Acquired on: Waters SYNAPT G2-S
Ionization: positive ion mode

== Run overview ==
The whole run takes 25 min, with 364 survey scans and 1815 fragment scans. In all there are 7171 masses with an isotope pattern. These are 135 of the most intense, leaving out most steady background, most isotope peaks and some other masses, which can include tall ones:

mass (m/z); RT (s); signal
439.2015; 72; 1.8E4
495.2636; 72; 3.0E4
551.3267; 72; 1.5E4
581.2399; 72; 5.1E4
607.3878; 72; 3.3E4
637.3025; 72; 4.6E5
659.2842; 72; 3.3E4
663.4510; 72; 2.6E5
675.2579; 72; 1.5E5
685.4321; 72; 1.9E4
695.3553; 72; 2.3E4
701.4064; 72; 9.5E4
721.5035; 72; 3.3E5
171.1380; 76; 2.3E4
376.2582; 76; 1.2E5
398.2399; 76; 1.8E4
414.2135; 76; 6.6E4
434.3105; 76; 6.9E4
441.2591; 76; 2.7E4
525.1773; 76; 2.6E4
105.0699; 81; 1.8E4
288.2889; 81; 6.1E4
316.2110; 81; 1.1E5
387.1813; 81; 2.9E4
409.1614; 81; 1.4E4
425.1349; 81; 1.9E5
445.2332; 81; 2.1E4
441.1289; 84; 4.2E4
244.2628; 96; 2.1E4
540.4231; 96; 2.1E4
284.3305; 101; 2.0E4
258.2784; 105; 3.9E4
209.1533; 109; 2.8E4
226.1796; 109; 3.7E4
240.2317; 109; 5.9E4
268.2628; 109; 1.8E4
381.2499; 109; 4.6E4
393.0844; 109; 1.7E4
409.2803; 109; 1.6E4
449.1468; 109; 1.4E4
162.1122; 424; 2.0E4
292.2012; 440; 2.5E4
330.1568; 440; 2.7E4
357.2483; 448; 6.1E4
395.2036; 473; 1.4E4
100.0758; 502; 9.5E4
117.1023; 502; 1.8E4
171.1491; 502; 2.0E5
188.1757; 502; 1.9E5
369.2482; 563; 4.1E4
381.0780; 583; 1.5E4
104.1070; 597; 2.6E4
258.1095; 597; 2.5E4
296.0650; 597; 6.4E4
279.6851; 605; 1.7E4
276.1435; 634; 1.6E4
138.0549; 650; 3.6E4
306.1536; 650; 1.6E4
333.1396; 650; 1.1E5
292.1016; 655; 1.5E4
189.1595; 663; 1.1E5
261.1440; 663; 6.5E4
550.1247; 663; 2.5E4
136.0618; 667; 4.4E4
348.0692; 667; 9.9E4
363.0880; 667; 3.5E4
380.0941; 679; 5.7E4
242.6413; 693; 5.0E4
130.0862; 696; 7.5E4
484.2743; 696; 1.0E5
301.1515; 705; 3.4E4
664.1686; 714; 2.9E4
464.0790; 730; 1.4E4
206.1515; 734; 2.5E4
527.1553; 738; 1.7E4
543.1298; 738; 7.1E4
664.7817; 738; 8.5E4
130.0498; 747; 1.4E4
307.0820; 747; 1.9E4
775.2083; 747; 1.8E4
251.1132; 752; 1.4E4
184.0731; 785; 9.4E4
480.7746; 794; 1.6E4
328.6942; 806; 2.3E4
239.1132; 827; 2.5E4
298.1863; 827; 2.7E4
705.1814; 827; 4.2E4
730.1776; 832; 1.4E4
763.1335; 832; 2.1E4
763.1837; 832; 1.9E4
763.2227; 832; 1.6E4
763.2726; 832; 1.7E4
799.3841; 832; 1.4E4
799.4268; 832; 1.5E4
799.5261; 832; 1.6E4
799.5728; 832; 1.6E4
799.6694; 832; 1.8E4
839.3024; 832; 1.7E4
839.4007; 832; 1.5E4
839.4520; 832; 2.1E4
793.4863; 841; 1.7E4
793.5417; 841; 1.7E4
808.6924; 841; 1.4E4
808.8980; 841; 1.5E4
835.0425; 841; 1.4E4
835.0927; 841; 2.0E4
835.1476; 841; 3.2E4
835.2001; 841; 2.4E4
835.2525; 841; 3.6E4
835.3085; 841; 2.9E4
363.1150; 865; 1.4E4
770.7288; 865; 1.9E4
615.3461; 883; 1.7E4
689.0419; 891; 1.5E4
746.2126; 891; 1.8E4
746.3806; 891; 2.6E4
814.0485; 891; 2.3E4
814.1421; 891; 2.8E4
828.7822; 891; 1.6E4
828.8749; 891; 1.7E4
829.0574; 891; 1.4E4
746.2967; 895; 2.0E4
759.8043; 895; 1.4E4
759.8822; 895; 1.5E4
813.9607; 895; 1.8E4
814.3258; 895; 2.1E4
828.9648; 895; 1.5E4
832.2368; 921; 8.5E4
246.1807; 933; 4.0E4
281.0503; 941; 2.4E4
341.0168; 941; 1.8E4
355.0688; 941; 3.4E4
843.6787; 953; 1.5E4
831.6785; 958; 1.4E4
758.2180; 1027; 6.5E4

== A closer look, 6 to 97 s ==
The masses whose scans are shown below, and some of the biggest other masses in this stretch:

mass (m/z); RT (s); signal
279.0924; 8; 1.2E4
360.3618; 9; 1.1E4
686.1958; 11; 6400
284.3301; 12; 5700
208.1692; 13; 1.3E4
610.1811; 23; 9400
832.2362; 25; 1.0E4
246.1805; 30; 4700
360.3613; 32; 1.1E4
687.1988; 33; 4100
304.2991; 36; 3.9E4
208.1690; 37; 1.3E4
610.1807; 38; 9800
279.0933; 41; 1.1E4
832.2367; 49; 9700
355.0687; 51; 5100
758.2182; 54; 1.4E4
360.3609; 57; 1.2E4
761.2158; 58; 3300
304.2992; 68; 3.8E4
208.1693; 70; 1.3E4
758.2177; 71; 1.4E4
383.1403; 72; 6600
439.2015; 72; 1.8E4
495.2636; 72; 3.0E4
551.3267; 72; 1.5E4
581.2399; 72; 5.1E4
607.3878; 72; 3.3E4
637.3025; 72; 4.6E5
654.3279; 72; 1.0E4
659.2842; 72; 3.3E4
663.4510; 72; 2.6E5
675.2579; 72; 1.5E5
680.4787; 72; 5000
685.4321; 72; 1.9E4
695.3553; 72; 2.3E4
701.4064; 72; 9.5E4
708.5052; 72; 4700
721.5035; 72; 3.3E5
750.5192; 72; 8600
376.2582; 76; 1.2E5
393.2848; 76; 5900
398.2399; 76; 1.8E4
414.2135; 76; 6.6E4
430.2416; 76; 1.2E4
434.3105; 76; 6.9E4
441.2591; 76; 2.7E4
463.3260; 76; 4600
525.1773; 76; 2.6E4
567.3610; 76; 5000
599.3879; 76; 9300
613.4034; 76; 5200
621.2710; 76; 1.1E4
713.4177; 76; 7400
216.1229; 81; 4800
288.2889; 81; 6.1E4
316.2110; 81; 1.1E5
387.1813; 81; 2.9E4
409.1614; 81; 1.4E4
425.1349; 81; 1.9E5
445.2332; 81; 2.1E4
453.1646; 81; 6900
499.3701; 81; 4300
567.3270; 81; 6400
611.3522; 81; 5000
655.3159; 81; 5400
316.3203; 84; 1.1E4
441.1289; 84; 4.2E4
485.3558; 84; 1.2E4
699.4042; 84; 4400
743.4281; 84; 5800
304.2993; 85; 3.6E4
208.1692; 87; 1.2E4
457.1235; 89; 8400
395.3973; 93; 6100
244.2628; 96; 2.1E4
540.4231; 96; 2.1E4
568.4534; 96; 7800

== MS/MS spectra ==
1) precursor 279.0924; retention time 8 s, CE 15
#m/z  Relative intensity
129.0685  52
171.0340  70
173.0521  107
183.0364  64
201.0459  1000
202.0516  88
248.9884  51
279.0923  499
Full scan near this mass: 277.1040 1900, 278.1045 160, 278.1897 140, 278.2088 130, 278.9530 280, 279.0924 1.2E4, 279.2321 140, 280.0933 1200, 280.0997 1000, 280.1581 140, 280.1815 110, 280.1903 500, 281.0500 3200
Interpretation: [M+H]+ of C18H15OP; best candidate, uncertain: Triphenylphosphine oxide, O=P(c1ccccc1)(c1ccccc1)c1ccccc1. (p = 0.70). Likely class: Benzene and substituted derivatives. A better scan would help confirm this.
Possible structures for C18H15OP [M+H]+ (probability):
- 0.70 Triphenylphosphine oxide, O=P(c1ccccc1)(c1ccccc1)c1ccccc1
- 0.30 none of these
Annotated peaks:
- 201.0459 = C12H10OP+ (loss of C6H6)
- 279.0923 = precursor

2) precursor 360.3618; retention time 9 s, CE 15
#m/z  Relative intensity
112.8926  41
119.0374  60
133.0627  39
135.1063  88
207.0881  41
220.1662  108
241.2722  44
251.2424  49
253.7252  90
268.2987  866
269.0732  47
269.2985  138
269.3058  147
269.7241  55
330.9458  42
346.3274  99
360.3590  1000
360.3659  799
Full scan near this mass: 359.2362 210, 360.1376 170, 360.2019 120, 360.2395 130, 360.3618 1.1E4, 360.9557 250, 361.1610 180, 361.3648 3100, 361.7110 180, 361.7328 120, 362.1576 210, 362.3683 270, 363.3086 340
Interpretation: [M]+ of C25H46N; a weak lead is Cetalkonium, CCCCCCCCCCCCCCCC[N+](C)(C)Cc1ccccc1 or something close to it. (p = 0.62). Likely class: Benzene and substituted derivatives.
Annotated peaks:
- 268.2987 = C18H38N+ (loss of C7H8)
- 360.3590 = precursor
- 360.3659 = precursor

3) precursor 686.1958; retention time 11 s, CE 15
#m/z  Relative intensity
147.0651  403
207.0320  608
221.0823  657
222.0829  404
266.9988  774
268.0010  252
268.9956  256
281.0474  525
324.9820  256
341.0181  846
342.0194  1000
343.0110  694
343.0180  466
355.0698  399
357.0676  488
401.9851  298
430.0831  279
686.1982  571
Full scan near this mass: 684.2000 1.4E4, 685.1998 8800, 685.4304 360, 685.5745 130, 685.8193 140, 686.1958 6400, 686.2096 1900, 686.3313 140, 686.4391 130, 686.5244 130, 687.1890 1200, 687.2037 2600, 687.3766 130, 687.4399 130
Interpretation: Fragments with one fitting formula: 147.0651 C6H11O4+. No confident formula. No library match.

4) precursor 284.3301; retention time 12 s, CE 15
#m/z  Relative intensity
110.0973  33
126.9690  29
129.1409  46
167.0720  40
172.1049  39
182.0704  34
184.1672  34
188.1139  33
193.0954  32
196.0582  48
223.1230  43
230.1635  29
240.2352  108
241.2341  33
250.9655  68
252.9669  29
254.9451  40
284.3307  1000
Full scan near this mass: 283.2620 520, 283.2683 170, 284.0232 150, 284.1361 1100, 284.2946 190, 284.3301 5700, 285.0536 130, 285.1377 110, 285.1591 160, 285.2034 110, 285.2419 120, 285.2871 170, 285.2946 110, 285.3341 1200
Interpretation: Tentative composition C19H42N+. A better scan would help confirm this.

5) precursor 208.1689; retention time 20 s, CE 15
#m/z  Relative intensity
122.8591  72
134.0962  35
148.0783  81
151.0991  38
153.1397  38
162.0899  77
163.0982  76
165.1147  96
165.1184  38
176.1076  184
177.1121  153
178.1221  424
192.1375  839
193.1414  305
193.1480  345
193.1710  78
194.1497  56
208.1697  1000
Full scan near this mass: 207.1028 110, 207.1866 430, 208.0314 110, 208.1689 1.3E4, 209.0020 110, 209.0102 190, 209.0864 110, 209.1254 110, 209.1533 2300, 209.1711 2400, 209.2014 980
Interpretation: Tentative composition C13H22NO+. This ion alone may not settle the call. (p = 0.79).
Annotated peaks:
- 134.0962 = C9H12N+ (loss of C4H10O)
- 165.1147 = C10H15NO+•
- 178.1221 = C11H16NO+ (loss of C2H6)
- 192.1375 = C12H18NO+ (loss of CH4)
- 208.1697 = precursor

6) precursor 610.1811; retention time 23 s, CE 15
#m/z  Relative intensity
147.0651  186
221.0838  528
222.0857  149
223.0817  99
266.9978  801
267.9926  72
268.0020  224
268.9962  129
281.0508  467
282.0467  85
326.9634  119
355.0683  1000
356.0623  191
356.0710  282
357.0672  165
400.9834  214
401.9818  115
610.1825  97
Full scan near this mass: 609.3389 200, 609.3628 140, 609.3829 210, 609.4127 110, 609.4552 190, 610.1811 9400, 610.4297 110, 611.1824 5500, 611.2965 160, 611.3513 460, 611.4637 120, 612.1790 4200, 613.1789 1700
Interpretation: Fragments with one fitting formula: 147.0651 C6H11O4+. No confident formula. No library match.

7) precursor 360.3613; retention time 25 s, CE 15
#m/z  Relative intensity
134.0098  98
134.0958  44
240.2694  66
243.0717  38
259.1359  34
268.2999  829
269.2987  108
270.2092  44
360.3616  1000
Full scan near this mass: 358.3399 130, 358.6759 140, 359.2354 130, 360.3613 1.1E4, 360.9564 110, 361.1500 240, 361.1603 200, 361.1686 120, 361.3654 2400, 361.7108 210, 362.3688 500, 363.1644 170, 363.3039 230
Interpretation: [M]+ of C25H46N; a weak lead is Cetalkonium, CCCCCCCCCCCCCCCC[N+](C)(C)Cc1ccccc1 or something close to it. (p = 0.62). Likely class: Benzene and substituted derivatives.
Annotated peaks:
- 134.0958 = C9H12N+
- 268.2999 = C18H38N+ (loss of C7H8)
- 360.3616 = precursor

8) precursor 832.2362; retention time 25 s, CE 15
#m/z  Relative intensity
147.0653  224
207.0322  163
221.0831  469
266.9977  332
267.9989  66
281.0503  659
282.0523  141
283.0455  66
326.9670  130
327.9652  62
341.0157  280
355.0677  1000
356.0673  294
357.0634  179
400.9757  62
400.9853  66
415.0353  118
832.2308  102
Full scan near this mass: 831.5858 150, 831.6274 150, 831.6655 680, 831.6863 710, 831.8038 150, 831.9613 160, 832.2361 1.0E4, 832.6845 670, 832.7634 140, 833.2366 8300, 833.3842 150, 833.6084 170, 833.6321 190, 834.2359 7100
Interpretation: Fragments with one fitting formula: 147.0653 C6H11O4+. No confident formula. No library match.

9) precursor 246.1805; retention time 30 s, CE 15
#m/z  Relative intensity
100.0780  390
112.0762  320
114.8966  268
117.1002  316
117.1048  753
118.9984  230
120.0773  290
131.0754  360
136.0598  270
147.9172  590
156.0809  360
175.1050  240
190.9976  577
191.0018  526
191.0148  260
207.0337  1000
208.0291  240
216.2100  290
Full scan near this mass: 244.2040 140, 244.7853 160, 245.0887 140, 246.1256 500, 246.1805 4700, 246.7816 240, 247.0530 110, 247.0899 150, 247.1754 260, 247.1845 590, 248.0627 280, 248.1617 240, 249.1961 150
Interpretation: No confident formula. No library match.

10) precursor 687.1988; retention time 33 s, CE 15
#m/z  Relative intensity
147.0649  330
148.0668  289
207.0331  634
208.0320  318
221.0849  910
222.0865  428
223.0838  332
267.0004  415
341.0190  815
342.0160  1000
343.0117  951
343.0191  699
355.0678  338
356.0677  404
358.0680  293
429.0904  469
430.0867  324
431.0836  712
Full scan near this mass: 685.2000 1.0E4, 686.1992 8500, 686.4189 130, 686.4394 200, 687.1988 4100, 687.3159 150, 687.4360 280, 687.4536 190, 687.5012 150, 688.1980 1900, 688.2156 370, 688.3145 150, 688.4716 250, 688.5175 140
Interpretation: Fragments with one fitting formula: 147.0649 C6H11O4+. No confident formula. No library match.

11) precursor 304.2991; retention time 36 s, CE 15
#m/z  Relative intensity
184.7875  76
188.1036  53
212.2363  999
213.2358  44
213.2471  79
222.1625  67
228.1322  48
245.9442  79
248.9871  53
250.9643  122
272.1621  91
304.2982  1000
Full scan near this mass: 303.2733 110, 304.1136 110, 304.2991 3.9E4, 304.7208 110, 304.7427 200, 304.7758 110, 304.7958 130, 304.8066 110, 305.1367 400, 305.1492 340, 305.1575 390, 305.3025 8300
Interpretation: [M]+ of C21H38N; a weak lead is Benzododecinium, CCCCCCCCCCCC[N+](C)(C)Cc1ccccc1 or something close to it. (p = 0.56). Likely class: Benzene and substituted derivatives.
Annotated peaks:
- 212.2363 = C14H30N+ (loss of C7H8)
- 304.2982 = precursor

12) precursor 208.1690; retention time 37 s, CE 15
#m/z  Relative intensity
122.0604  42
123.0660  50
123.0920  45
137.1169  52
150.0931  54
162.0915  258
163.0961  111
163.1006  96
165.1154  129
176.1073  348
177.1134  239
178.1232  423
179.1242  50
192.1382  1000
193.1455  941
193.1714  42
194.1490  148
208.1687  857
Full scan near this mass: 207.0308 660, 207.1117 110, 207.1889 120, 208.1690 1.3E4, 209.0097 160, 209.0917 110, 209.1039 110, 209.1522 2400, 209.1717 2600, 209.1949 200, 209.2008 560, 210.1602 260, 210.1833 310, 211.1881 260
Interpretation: Tentative composition C13H22NO+. This ion alone may not settle the call. (p = 0.74).
Annotated peaks:
- 122.0604 = C7H8NO+ (loss of C6H14)
- 165.1154 = C10H15NO+•
- 178.1232 = C11H16NO+ (loss of C2H6)
- 192.1382 = C12H18NO+ (loss of CH4)
- 193.1455 = C12H19NO+•
- 208.1687 = precursor

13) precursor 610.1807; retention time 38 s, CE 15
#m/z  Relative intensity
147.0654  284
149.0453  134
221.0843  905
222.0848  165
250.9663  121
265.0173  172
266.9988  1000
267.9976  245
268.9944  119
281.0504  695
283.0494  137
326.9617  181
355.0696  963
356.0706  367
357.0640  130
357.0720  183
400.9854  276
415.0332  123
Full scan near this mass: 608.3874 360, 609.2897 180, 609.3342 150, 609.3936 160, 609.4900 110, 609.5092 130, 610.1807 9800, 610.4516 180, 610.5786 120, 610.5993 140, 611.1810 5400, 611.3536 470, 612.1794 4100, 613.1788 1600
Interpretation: Fragments with one fitting formula: 149.0453 C6H5N4O+, 147.0654 C6H11O4+. No confident formula. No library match.

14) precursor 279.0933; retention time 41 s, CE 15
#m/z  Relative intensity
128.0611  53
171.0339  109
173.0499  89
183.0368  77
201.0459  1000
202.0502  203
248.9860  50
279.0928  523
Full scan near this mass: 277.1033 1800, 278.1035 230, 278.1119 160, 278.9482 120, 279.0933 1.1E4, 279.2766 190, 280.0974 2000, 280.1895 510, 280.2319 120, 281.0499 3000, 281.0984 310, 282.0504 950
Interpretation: [M+H]+ of C18H15OP; best candidate, uncertain: Triphenylphosphine oxide, O=P(c1ccccc1)(c1ccccc1)c1ccccc1. (p = 0.69). Likely class: Benzene and substituted derivatives. A better scan would help confirm this.
Possible structures for C18H15OP [M+H]+ (probability):
- 0.69 Triphenylphosphine oxide, O=P(c1ccccc1)(c1ccccc1)c1ccccc1
- 0.31 none of these
Annotated peaks:
- 201.0459 = C12H10OP+ (loss of C6H6)
- 279.0928 = precursor

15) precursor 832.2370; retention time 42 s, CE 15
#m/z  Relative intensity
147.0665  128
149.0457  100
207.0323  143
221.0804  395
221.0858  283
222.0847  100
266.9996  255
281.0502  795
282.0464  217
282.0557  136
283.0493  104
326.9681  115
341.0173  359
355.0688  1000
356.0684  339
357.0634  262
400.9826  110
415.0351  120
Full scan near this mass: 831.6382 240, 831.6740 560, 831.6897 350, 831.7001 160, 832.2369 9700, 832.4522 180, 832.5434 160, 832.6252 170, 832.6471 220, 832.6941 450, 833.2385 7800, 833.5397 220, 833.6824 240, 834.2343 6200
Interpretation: Fragments with one fitting formula: 149.0457 C6H5N4O+, 147.0665 C7H7N4+. No confident formula. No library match.

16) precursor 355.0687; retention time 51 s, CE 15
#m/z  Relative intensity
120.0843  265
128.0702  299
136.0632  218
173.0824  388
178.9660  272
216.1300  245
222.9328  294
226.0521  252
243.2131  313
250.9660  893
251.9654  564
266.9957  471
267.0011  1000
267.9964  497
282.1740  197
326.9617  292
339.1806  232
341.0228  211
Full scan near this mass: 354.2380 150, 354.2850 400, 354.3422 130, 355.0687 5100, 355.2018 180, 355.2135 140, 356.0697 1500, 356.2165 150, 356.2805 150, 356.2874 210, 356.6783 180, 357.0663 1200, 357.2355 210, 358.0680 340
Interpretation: Fragments with one fitting formula: 173.0824 C9H9N4+, 128.0702 C6H10NO2+. No confident formula. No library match.

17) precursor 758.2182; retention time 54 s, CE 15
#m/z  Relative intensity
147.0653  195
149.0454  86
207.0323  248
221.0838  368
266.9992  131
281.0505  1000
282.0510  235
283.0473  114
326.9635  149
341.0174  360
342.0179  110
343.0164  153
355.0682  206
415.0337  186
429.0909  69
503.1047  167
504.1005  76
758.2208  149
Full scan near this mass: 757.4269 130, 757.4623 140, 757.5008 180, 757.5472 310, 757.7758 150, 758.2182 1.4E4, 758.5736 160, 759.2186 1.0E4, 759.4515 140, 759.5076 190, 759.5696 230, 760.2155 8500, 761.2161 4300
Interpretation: Fragments with one fitting formula: 149.0454 C6H5N4O+, 147.0653 C6H11O4+. No confident formula. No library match.

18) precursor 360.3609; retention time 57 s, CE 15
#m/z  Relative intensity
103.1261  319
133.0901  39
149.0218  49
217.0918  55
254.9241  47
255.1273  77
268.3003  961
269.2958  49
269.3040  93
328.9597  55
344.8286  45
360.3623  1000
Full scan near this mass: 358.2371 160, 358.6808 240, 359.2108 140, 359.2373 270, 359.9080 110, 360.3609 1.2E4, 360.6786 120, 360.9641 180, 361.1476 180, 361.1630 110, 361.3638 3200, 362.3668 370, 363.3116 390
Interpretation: [M]+ of C25H46N; a weak lead is Cetalkonium, CCCCCCCCCCCCCCCC[N+](C)(C)Cc1ccccc1 or something close to it. (p = 0.56). Likely class: Benzene and substituted derivatives.
Annotated peaks:
- 268.3003 = C18H38N+ (loss of C7H8)
- 360.3623 = precursor

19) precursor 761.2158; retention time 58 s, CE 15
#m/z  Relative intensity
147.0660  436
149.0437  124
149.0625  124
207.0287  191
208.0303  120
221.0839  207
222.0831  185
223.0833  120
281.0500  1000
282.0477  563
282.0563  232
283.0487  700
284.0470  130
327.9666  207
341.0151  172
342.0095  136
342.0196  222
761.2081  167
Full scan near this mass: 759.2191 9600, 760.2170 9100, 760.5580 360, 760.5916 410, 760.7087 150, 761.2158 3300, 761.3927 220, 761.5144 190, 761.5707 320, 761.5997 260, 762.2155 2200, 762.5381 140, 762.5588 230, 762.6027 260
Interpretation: Reads as siloxane background ion. A better scan would help confirm this. (p = 0.93) The spectrum may be mixed.

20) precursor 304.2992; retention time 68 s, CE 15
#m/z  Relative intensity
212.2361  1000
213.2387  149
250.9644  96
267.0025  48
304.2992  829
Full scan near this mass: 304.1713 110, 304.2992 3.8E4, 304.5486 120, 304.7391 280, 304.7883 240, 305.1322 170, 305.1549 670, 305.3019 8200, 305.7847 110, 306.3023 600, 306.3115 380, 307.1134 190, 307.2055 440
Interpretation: [M]+ of C21H38N; a weak lead is Benzododecinium, CCCCCCCCCCCC[N+](C)(C)Cc1ccccc1 or something close to it. (p = 0.56). Likely class: Benzene and substituted derivatives.
Annotated peaks:
- 212.2361 = C14H30N+ (loss of C7H8)
- 304.2992 = precursor

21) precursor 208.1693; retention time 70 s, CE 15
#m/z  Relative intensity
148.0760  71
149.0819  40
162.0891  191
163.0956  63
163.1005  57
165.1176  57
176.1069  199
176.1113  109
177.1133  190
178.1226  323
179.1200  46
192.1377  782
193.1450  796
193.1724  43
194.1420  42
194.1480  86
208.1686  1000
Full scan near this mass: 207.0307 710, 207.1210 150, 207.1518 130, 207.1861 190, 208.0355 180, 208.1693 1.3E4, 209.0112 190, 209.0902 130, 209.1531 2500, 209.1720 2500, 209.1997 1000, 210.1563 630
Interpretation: Tentative composition C13H22NO+. A better scan would help confirm this. (p = 0.81).
Annotated peaks:
- 178.1226 = C11H16NO+ (loss of C2H6)
- 192.1377 = C12H18NO+ (loss of CH4)
- 193.1450 = C12H19NO+•
- 208.1686 = precursor

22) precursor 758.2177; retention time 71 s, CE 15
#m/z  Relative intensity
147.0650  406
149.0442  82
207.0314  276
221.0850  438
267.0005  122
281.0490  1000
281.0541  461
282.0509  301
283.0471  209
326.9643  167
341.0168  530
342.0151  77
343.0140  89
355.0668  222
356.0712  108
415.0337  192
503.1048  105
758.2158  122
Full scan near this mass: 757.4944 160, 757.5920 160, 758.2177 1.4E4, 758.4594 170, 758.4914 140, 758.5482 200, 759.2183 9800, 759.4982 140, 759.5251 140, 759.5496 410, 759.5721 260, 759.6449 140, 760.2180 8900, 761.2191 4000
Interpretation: Fragments with one fitting formula: 149.0442 C5H9O5+, 147.0650 C6H11O4+. No confident formula. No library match.

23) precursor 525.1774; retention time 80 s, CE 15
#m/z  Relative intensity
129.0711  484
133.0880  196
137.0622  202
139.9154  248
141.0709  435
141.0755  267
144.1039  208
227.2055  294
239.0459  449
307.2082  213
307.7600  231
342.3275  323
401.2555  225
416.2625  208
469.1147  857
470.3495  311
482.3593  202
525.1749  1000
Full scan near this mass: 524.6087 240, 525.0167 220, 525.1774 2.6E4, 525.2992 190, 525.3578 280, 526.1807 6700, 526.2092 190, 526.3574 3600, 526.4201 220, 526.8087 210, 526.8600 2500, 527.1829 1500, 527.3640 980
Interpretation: Mass differences fit C4H8 to 469.1147. No confident formula. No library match.

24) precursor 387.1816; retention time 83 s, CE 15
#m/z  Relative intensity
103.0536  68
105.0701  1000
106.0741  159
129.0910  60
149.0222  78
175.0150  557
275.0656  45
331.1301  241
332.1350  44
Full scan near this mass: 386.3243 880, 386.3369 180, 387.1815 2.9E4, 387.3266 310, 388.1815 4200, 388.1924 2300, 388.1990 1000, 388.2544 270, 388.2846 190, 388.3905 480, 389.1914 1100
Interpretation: Fragments with one fitting formula: 129.0910 C7H13O2+, 105.0701 C8H9+, 103.0536 C8H7+. No confident formula. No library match.

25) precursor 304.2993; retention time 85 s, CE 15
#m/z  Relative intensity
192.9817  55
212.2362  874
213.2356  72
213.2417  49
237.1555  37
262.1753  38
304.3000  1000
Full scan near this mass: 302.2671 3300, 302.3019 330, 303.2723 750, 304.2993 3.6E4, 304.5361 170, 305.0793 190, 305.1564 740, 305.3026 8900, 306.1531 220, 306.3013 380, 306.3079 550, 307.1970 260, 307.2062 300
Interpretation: [M]+ of C21H38N; a weak lead is Benzododecinium, CCCCCCCCCCCC[N+](C)(C)Cc1ccccc1 or something close to it. (p = 0.56). Likely class: Benzene and substituted derivatives.
Annotated peaks:
- 212.2362 = C14H30N+ (loss of C7H8)
- 304.3000 = precursor

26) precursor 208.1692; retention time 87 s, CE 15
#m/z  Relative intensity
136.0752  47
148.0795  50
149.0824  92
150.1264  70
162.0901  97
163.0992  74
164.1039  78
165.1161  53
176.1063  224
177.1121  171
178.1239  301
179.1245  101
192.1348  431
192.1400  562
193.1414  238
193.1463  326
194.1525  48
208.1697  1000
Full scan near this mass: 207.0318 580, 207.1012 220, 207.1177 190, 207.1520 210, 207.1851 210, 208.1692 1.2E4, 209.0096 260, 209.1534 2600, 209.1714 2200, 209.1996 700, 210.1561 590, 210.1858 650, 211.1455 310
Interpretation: Fragments with one fitting formula: 136.0752 C8H10NO+. No confident formula. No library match.

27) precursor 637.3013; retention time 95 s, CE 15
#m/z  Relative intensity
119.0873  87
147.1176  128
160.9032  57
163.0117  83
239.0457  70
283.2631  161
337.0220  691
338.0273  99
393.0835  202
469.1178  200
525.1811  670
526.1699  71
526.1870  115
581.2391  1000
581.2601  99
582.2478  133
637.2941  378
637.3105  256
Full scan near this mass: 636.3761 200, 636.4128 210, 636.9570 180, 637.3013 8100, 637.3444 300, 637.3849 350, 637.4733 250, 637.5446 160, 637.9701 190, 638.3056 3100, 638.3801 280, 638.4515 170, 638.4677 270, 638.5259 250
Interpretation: Tentative composition C33H51O8P2+.

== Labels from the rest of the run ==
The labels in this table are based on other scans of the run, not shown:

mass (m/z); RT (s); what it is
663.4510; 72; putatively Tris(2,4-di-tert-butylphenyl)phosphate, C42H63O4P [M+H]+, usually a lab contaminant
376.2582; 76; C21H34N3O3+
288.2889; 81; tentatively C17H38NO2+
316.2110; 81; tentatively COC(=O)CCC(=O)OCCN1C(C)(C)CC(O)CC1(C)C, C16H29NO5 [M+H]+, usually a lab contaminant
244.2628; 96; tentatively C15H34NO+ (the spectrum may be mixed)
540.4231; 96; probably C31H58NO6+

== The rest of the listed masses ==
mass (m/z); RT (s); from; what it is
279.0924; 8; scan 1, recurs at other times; tentatively Triphenylphosphine oxide, C18H15OP [M+H]+, usually a lab contaminant (perhaps background, or a peak's tail)
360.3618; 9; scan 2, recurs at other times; tentatively Cetalkonium or an isomer, C25H46N [M]+, usually a lab contaminant (perhaps background, or a peak's tail)
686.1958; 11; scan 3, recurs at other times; unlabelled (perhaps background, or a peak's tail)
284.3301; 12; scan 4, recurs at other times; tentatively C19H42N+ (perhaps background, or a peak's tail)
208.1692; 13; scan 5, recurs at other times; tentatively C13H22NO+ (perhaps background, or a peak's tail)
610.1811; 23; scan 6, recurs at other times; unlabelled (perhaps background, or a peak's tail)
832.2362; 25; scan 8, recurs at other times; unlabelled (perhaps background, or a peak's tail)
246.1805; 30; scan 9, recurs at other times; unlabelled (perhaps background, or a peak's tail)
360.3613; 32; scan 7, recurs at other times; tentatively Cetalkonium or an isomer, C25H46N [M]+, usually a lab contaminant (perhaps background, or a peak's tail)
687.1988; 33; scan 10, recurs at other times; unlabelled (perhaps background, or a peak's tail)
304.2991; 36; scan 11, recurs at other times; tentatively Benzododecinium or an isomer, C21H38N [M]+, usually a lab contaminant (perhaps background, or a peak's tail)
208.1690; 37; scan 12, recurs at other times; tentatively C13H22NO+ (perhaps background, or a peak's tail)
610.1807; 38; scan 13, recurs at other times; unlabelled (perhaps background, or a peak's tail)
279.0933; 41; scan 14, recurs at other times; tentatively Triphenylphosphine oxide, C18H15OP [M+H]+, usually a lab contaminant (perhaps background, or a peak's tail)
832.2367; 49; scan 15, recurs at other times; unlabelled (perhaps background, or a peak's tail)
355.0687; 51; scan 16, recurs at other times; unlabelled (perhaps background, or a peak's tail)
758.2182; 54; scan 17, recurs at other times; unlabelled (perhaps background, or a peak's tail)
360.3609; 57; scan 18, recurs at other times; tentatively Cetalkonium or an isomer, C25H46N [M]+, usually a lab contaminant (perhaps background, or a peak's tail)
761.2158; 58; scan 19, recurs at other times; probably a siloxane background ion (perhaps background, or a peak's tail)
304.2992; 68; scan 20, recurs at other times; tentatively Benzododecinium or an isomer, C21H38N [M]+, usually a lab contaminant (perhaps background, or a peak's tail)
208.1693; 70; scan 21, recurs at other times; tentatively C13H22NO+ (perhaps background, or a peak's tail)
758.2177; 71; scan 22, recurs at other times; unlabelled (perhaps background, or a peak's tail)
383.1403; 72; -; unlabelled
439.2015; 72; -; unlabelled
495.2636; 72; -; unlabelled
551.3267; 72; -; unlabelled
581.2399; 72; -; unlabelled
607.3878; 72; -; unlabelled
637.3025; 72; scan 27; tentatively C33H51O8P2+, which with 659.2842, 654.3279 and 675.2579 fits [M+H]+ of C33H50O8P2
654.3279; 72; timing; probably [M+NH4]+ of the molecule that gives 637.3025 (tentatively C33H50O8P2)
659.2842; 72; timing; probably [M+Na]+ of the molecule that gives 637.3025 (tentatively C33H50O8P2)
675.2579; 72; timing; probably [M+K]+ of the molecule that gives 637.3025 (tentatively C33H50O8P2)
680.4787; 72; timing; probably [M+NH4]+ of the molecule that gives 663.4510 (putatively Tris(2,4-di-tert-butylphenyl)phosphate), usually a lab contaminant
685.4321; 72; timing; probably [M+Na]+ of the molecule that gives 663.4510 (putatively Tris(2,4-di-tert-butylphenyl)phosphate), usually a lab contaminant
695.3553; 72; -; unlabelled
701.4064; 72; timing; probably [M+K]+ of the molecule that gives 663.4510 (putatively Tris(2,4-di-tert-butylphenyl)phosphate), usually a lab contaminant
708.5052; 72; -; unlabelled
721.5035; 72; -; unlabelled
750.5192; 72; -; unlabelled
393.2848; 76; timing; probably [M+NH4]+ of the molecule that gives 376.2582 (C21H33N3O3)
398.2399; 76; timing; probably [M+Na]+ of the molecule that gives 376.2582 (C21H33N3O3)
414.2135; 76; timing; probably [M+K]+ of the molecule that gives 376.2582 (C21H33N3O3)
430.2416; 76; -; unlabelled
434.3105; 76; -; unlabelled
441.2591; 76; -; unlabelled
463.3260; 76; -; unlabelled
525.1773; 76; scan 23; unlabelled
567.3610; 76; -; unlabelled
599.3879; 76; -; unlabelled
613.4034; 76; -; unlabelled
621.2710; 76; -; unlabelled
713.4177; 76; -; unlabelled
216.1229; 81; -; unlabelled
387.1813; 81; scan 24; unlabelled
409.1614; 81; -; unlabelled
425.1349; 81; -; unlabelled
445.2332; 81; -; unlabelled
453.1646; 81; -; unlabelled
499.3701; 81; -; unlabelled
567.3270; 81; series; probably a PEG-type polymer or detergent, one of a series 44.026 Da apart in neutral mass
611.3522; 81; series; probably a PEG-type polymer or detergent, one of a series 44.026 Da apart in neutral mass
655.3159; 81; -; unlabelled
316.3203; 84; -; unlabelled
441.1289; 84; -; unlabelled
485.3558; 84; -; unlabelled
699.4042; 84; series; probably a PEG-type polymer or detergent, one of a series 44.026 Da apart in neutral mass
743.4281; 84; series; probably a PEG-type polymer or detergent, one of a series 44.026 Da apart in neutral mass
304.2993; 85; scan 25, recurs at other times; tentatively Benzododecinium or an isomer, C21H38N [M]+, usually a lab contaminant (perhaps background, or a peak's tail)
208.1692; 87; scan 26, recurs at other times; unlabelled (perhaps background, or a peak's tail)
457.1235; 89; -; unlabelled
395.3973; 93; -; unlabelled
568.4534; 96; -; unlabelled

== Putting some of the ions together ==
- At 72 s, 4 masses probably come from one molecule, putatively Tris(2,4-di-tert-butylphenyl)phosphate (C42H63O4P), usually a lab contaminant: 663.4510 [M+H]+, 685.4321 [M+Na]+, 680.4787 [M+NH4]+ and 701.4064 [M+K]+.
- At 72 s, 4 masses probably come from one molecule, C33H50O8P2: 637.3025 [M+H]+, 659.2842 [M+Na]+, 654.3279 [M+NH4]+ and 675.2579 [M+K]+.
- At 76 s, 4 masses probably come from one molecule, C21H33N3O3: 376.2582 [M+H]+, 398.2399 [M+Na]+, 393.2848 [M+NH4]+ and 414.2135 [M+K]+.